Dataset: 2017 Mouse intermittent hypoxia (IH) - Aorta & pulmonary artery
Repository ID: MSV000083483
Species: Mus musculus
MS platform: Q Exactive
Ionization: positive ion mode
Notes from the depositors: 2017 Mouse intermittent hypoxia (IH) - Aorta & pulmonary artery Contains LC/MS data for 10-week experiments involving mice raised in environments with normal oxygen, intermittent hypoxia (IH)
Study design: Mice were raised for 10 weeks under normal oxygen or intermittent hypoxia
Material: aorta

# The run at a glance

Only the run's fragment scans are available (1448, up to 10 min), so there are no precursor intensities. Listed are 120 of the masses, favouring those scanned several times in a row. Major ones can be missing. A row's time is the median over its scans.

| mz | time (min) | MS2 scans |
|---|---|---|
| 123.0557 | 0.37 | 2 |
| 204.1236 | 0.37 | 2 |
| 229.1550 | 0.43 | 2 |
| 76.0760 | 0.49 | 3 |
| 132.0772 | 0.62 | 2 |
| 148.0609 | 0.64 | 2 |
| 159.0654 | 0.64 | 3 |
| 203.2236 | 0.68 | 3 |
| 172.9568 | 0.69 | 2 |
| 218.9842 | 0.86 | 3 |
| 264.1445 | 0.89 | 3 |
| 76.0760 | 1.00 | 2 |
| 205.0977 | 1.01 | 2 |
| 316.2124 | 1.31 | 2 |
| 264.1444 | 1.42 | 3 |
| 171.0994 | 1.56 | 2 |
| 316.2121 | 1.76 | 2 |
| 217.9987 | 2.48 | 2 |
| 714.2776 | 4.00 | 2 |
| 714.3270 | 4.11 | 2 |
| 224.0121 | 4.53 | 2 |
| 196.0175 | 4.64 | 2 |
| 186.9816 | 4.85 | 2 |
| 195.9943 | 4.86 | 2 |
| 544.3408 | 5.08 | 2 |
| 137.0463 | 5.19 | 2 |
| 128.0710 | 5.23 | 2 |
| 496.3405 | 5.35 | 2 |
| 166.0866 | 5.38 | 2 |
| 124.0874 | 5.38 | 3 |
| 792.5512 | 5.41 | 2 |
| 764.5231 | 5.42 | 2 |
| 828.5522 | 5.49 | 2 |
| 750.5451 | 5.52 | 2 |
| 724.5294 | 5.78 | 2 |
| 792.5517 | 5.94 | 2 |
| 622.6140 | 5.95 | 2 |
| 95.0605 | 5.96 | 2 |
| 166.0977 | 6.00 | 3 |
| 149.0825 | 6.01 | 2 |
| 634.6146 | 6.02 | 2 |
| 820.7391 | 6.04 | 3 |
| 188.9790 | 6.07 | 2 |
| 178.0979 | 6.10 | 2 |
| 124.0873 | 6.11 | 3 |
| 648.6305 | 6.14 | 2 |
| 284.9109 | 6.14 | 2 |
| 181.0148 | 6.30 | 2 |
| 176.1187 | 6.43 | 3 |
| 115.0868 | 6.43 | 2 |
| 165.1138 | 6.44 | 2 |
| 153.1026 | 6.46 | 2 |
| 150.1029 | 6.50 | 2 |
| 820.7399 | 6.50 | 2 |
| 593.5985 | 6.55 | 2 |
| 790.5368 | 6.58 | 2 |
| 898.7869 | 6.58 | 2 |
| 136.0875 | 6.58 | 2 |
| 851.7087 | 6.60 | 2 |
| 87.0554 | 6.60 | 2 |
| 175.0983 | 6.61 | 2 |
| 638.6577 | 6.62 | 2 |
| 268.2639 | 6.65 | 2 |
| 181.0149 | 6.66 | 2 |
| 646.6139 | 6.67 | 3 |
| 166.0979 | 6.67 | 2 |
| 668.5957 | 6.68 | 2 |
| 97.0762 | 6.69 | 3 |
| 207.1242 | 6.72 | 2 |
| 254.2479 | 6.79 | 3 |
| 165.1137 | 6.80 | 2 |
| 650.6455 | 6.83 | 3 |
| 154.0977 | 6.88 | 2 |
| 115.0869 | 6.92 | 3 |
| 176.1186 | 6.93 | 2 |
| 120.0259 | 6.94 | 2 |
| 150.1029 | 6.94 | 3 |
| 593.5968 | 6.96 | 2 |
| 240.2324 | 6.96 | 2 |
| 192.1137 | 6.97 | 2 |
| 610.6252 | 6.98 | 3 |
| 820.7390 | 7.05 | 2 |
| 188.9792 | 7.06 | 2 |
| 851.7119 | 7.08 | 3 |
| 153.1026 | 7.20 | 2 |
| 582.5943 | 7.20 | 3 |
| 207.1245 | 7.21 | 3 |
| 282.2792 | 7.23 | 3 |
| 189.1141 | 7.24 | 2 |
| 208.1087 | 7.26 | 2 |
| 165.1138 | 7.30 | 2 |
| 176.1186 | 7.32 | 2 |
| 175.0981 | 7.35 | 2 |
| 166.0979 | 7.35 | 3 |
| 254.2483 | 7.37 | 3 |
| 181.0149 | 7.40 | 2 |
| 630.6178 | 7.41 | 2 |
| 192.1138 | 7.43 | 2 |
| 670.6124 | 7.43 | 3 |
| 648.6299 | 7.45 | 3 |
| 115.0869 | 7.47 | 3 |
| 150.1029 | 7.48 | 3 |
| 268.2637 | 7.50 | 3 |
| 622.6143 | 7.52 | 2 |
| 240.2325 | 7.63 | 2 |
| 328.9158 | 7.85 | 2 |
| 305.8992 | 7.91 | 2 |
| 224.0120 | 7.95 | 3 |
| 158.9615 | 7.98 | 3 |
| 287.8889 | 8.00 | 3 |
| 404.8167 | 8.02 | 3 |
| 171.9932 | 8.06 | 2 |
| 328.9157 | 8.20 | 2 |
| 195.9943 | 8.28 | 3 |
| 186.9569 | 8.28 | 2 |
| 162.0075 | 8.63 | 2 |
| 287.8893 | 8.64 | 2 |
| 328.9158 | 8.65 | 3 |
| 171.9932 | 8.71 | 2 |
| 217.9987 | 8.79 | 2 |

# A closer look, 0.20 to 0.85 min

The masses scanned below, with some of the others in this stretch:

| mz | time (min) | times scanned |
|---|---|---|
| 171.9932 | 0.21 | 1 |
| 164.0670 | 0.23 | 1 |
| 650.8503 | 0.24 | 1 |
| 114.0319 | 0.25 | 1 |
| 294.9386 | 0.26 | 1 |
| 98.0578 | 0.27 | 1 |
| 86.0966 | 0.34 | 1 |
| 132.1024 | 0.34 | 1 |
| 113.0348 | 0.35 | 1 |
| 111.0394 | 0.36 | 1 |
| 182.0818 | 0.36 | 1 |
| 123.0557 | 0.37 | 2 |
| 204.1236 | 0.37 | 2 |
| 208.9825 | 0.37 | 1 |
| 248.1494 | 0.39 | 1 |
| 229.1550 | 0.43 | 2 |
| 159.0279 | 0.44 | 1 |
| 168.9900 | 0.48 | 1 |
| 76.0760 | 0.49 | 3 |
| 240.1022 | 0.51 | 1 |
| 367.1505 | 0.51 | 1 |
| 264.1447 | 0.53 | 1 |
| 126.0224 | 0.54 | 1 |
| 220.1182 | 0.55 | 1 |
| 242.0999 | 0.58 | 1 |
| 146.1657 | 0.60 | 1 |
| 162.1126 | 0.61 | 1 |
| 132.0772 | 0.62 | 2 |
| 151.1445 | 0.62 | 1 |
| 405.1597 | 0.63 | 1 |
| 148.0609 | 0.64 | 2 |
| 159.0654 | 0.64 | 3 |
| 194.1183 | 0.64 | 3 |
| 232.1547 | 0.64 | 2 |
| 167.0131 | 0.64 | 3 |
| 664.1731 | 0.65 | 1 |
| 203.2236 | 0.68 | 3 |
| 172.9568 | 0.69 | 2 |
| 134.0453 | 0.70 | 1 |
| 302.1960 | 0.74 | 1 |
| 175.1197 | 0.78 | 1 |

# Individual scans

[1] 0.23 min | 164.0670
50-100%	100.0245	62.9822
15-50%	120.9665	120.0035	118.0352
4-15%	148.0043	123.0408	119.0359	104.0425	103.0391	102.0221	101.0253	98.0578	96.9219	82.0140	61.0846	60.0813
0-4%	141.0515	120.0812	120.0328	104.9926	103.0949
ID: By mass alone: 103.0391 C4H7O3+, 60.0813 C3H10N+. No formula scored well. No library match.

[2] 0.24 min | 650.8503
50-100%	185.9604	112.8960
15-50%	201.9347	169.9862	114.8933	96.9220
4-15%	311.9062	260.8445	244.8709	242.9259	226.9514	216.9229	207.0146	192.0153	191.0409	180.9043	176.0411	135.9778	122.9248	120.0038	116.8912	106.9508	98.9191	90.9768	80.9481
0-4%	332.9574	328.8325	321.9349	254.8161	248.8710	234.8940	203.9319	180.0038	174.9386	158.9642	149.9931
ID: Likely inorganic or metal-containing ion. (p = 0.65)

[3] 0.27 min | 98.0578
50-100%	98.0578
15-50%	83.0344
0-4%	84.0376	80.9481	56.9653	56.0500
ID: Likely formula C3H9NO ([M+Na]+, ion C3H9NNaO+). (p = 0.91).
Peaks:
m/z 56.0500 C3H6N+
m/z 98.0578 precursor
Structure candidates for C3H9NO [M+Na]+, most likely first:
Trimethylamine N-oxide, C[N+](C)(C)[O-], p=43%
1-Amino-2-propanol, CC(O)CN, p=17%
Alaninol, CC(N)CO, p=4%
something else, p=36%

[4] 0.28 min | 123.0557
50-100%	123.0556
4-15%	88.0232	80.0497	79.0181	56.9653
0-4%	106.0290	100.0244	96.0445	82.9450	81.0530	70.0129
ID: C6H6N2O, seen as [M+H]+; assigned to Nicotinamide, NC(=O)c1cccnc1. (p = 0.92). Class: Pyridines and derivatives.
Peaks:
m/z 79.0181 C5H3O+ (CH4N2 lost)
m/z 80.0497 C5H6N+ (HNCO lost)
m/z 96.0445 C5H6NO+ (HCN lost)
m/z 106.0290 C6H4NO+ (NH3 lost)
m/z 123.0556 precursor
Structure candidates for C6H6N2O [M+H]+, most likely first:
Nicotinamide, NC(=O)c1cccnc1, p=92%
something else, p=8%

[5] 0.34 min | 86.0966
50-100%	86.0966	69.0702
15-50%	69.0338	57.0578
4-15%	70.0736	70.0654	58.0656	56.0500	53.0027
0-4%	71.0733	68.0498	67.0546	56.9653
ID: The ion is C5H12N+. (p = 1.00).
Peaks:
m/z 56.0500 C3H6N+ (C2H6 lost)
m/z 58.0656 C3H8N+ (C2H4 lost)
m/z 69.0702 C5H9+ (NH3 lost)
m/z 70.0654 C4H8N+ (CH4 lost)
m/z 86.0966 precursor

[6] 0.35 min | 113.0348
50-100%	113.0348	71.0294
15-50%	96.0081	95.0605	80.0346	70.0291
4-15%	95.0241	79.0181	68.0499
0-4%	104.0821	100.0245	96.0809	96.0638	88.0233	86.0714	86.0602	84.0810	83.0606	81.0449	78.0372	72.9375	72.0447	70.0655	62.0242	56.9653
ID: The ion is C4H5N2O2+.

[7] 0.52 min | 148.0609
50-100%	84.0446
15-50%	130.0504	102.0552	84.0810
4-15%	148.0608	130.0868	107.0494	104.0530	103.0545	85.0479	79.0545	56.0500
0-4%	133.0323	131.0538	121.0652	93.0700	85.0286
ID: C5H9NO4, seen as [M+H]+; assigned to glutamic acid, NC(CCC(=O)O)C(=O)O. (p = 0.97).
Peaks:
m/z 56.0500 C3H6N+ (C2H4O4 lost)
m/z 84.0446 C4H6NO+ (CH2O2 + H2O lost)
m/z 102.0552 C4H8NO2+ (CH2O2 lost)
m/z 130.0504 C5H8NO3+ (H2O lost)
m/z 148.0608 precursor
Structure candidates for C5H9NO4 [M+H]+, most likely first:
glutamic acid, NC(CCC(=O)O)C(=O)O, p=97%
something else, p=3%

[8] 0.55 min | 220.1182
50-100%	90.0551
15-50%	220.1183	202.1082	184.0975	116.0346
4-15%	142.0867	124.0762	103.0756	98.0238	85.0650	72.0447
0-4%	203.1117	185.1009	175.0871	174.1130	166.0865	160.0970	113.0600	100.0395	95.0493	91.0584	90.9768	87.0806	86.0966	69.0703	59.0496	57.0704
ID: pantothenic acid, C9H17NO5, [M+H]+, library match (level 2). SMILES CC(C)(CO)C(O)C(=O)NCCC(=O)O.
Peaks:
m/z 57.0704 C4H9+ (C5H9NO5 lost)
m/z 59.0496 C3H7O+ (C6H11NO4 lost)
m/z 69.0703 C5H9+ (C4H9NO5 lost)
m/z 72.0447 C3H6NO+ (C6H12O4 lost)
m/z 85.0650 C5H9O+ (C4H9NO4 lost)
m/z 86.0966 C5H12N+ (C4H6O5 lost)
m/z 87.0806 C5H11O+ (C4H7NO4 lost)
m/z 90.0551 C3H8NO2+ (C6H10O3 lost)
m/z 95.0493 C6H7O+
m/z 98.0238 C4H4NO2+
m/z 100.0395 C4H6NO2+ (C5H12O3 lost)
m/z 103.0756 C5H11O2+ (C4H7NO3 lost)
m/z 113.0600 C6H9O2+ (C3H9NO3 lost)
m/z 116.0346 C4H6NO3+ (C5H12O2 lost)
m/z 124.0762 C7H10NO+
m/z 142.0867 C7H12NO2+ (C2H6O3 lost)
m/z 160.0970 C7H14NO3+ (C2H4O2 lost)
m/z 166.0865 C9H12NO2+ (3 H2O lost)
m/z 174.1130 C8H16NO3+ (CH2O2 lost)
m/z 184.0975 C9H14NO3+ (2 H2O lost)
m/z 202.1082 C9H16NO4+ (H2O lost)
m/z 220.1183 precursor

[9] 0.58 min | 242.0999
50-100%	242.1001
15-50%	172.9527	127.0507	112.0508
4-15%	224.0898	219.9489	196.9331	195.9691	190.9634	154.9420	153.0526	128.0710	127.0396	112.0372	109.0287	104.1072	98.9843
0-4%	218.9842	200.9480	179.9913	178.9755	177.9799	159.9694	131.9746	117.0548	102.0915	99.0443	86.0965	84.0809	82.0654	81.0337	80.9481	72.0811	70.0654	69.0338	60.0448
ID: Elutes with scan 8, and together they fit one molecule, C9H17NO5, as [M+H]+ there and [M+Na]+ here. The ion is then C9H17NNaO5+.

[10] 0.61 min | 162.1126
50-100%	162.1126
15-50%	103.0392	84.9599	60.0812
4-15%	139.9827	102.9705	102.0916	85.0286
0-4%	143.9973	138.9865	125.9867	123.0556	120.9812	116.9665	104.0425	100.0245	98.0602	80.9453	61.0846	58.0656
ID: The ion is C7H16NO3+. (p = 1.00). Class: Organonitrogen compounds.
Peaks:
m/z 60.0812 C3H10N+ (C4H6O3 lost)
m/z 85.0286 C4H5O2+
m/z 102.0916 C5H12NO+ (C2H4O2 lost)
m/z 103.0392 C4H7O3+ (C3H9N lost)
m/z 162.1126 precursor

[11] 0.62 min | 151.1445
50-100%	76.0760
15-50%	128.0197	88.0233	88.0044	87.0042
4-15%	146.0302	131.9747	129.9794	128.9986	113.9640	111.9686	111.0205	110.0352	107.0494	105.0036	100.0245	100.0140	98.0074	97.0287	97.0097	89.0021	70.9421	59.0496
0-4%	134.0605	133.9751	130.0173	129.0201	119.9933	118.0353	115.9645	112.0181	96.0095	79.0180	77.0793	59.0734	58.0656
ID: Tentative composition C6H19N2O2+. Much of the strong signal is not assigned to this ion.

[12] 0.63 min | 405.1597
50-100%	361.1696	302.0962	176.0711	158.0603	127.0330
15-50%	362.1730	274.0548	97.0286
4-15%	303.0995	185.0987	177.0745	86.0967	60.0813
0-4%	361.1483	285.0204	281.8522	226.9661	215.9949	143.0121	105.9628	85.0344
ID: Mass differences fit CO2 to 361.1696. Candidate ion formulas, none certain: C19H25N4O4S+ 0.62. If right, neutral C19H24N4O4S, [M+H]+. If C19H25N4O4S+: assigned ions: 361.1696 C18H25N4O2S+, 302.0962 C15H16N3O2S+, 274.0548 C14H12NO3S+, 176.0711 C10H10NO2+, 158.0603 C10H8NO+, 127.0330 C5H7N2S+, 97.0286 C5H5O2+, 86.0967 C5H12N+, 60.0813 C3H10N+. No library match.

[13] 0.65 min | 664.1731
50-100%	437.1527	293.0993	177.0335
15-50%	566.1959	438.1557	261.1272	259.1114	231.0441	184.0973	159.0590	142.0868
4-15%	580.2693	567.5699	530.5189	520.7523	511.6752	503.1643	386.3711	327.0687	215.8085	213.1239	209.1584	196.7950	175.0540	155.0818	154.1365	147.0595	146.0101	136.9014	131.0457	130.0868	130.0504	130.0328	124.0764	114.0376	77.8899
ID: Mass differences fit H3PO4 to 566.1959. By mass alone: 155.0818 C7H11N2O2+, 142.0868 C7H12NO2+, 130.0868 C6H12NO2+, 130.0504 C5H8NO3+, 124.0764 C7H10NO+. No formula scored well. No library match.

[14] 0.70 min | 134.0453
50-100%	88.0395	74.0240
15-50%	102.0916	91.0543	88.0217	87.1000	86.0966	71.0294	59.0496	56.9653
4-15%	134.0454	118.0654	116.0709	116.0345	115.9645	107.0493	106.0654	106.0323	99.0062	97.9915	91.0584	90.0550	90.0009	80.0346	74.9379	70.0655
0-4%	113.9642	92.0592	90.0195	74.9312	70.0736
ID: [M+H]+ of C4H7NO4; best candidate, uncertain: Aspartic acid, NC(CC(=O)O)C(=O)O.

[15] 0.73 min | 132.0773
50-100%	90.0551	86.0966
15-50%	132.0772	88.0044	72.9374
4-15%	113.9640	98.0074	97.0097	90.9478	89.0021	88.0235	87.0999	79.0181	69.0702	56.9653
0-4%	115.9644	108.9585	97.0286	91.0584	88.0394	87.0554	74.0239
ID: The ion is C4H10N3O2+. Much of the strong signal is not assigned to this ion.

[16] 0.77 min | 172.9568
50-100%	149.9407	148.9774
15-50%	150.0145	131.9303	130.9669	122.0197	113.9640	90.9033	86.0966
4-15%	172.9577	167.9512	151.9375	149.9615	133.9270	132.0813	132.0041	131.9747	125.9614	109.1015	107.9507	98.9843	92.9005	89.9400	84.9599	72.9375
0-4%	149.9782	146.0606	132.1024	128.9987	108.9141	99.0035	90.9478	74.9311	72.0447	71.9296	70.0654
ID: Likely inorganic or metal-containing ion. (p = 0.80)

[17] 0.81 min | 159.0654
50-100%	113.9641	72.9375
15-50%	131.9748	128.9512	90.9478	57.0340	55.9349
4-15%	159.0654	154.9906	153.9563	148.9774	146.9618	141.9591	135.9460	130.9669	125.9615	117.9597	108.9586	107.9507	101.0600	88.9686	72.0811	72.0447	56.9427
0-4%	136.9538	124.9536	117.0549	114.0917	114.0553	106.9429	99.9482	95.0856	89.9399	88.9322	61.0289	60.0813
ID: The ion is C7H11O4+. May be an in-source fragment. Much of the strong signal is not assigned to this ion.

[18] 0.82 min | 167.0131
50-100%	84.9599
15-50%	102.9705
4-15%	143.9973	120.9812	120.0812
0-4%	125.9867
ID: Likely calcium adduct ion: CaC5H7N2O2+. (p = 0.86)

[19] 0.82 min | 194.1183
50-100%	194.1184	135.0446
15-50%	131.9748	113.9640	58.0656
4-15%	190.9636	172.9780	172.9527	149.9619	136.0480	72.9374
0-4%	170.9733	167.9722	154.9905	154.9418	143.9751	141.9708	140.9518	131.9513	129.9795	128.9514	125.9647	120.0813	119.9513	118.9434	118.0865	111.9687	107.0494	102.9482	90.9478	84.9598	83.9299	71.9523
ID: Likely formula C11H15NO2 ([M+H]+, ion C11H16NO2+). (p = 0.72).
Peaks:
m/z 58.0656 C3H8N+ (C8H8O2 lost)
m/z 107.0494 C7H7O+ (C4H9NO lost)
m/z 118.0865 C5H12NO2+ (C6H4 lost)
m/z 135.0446 C8H7O2+ (C3H9N lost)
m/z 194.1184 precursor

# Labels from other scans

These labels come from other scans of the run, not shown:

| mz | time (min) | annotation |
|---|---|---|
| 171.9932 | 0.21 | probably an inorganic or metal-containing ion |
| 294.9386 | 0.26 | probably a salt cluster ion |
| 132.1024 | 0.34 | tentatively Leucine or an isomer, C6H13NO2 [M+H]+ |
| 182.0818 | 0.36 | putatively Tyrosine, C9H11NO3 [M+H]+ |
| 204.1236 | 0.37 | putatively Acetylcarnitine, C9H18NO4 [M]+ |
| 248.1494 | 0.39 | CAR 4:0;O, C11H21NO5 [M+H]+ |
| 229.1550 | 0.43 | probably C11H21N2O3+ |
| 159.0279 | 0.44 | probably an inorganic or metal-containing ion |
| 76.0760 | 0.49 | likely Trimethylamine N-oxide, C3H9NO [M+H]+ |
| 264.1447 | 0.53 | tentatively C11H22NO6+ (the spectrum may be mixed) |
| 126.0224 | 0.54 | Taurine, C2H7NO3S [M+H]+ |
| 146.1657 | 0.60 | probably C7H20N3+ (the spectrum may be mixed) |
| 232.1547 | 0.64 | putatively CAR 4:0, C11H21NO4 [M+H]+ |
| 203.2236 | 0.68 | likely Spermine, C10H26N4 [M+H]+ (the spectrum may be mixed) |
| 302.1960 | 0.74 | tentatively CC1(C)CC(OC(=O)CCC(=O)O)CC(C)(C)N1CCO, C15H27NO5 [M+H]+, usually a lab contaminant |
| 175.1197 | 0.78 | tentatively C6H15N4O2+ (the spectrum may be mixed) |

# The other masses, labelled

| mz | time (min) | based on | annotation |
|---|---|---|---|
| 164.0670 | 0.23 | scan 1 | unknown |
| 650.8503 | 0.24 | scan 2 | probably an inorganic or metal-containing ion |
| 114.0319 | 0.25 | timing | probably [M+K]+ of the molecule that gives 98.0578 (C3H9NO) |
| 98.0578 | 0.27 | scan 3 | probably C3H9NO [M+Na]+ |
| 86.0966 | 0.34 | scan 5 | C5H12N+ |
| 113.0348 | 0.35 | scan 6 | probably C4H5N2O2+ |
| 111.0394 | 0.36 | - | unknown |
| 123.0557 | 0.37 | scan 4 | Nicotinamide, C6H6N2O [M+H]+ |
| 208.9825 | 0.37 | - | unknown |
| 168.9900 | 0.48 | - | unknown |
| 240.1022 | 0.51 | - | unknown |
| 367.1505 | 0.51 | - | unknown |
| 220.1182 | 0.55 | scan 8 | putatively pantothenic acid, C9H17NO5 [M+H]+ |
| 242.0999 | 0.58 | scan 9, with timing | probably [M+Na]+ of the molecule that gives 220.1182 (putatively pantothenic acid) |
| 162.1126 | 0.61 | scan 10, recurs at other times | C7H16NO3+ (perhaps background, or a peak's tail) |
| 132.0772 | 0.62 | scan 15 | probably C4H10N3O2+ (the spectrum may be mixed) |
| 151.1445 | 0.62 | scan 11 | tentatively C6H19N2O2+ (the spectrum may be mixed) |
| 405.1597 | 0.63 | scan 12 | unknown |
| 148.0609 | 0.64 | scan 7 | glutamic acid, C5H9NO4 [M+H]+ |
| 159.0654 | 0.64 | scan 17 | probably C7H11O4+ (the spectrum may be mixed) |
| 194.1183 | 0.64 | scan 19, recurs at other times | probably C11H15NO2 [M+H]+ (perhaps background, or a peak's tail) |
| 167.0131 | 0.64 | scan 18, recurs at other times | probably a calcium adduct ion (perhaps background, or a peak's tail) |
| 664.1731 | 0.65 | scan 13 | unknown |
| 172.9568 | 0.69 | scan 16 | probably an inorganic or metal-containing ion |
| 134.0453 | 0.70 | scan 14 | tentatively Aspartic acid, C4H7NO4 [M+H]+ |

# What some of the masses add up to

- At 0.27 min, 2 masses probably come from one molecule, C3H9NO: 98.0578 [M+Na]+ and 114.0319 [M+K]+.
- At 0.55 min, 2 masses probably come from one molecule, putatively pantothenic acid (C9H17NO5): 220.1182 [M+H]+ and 242.0999 [M+Na]+.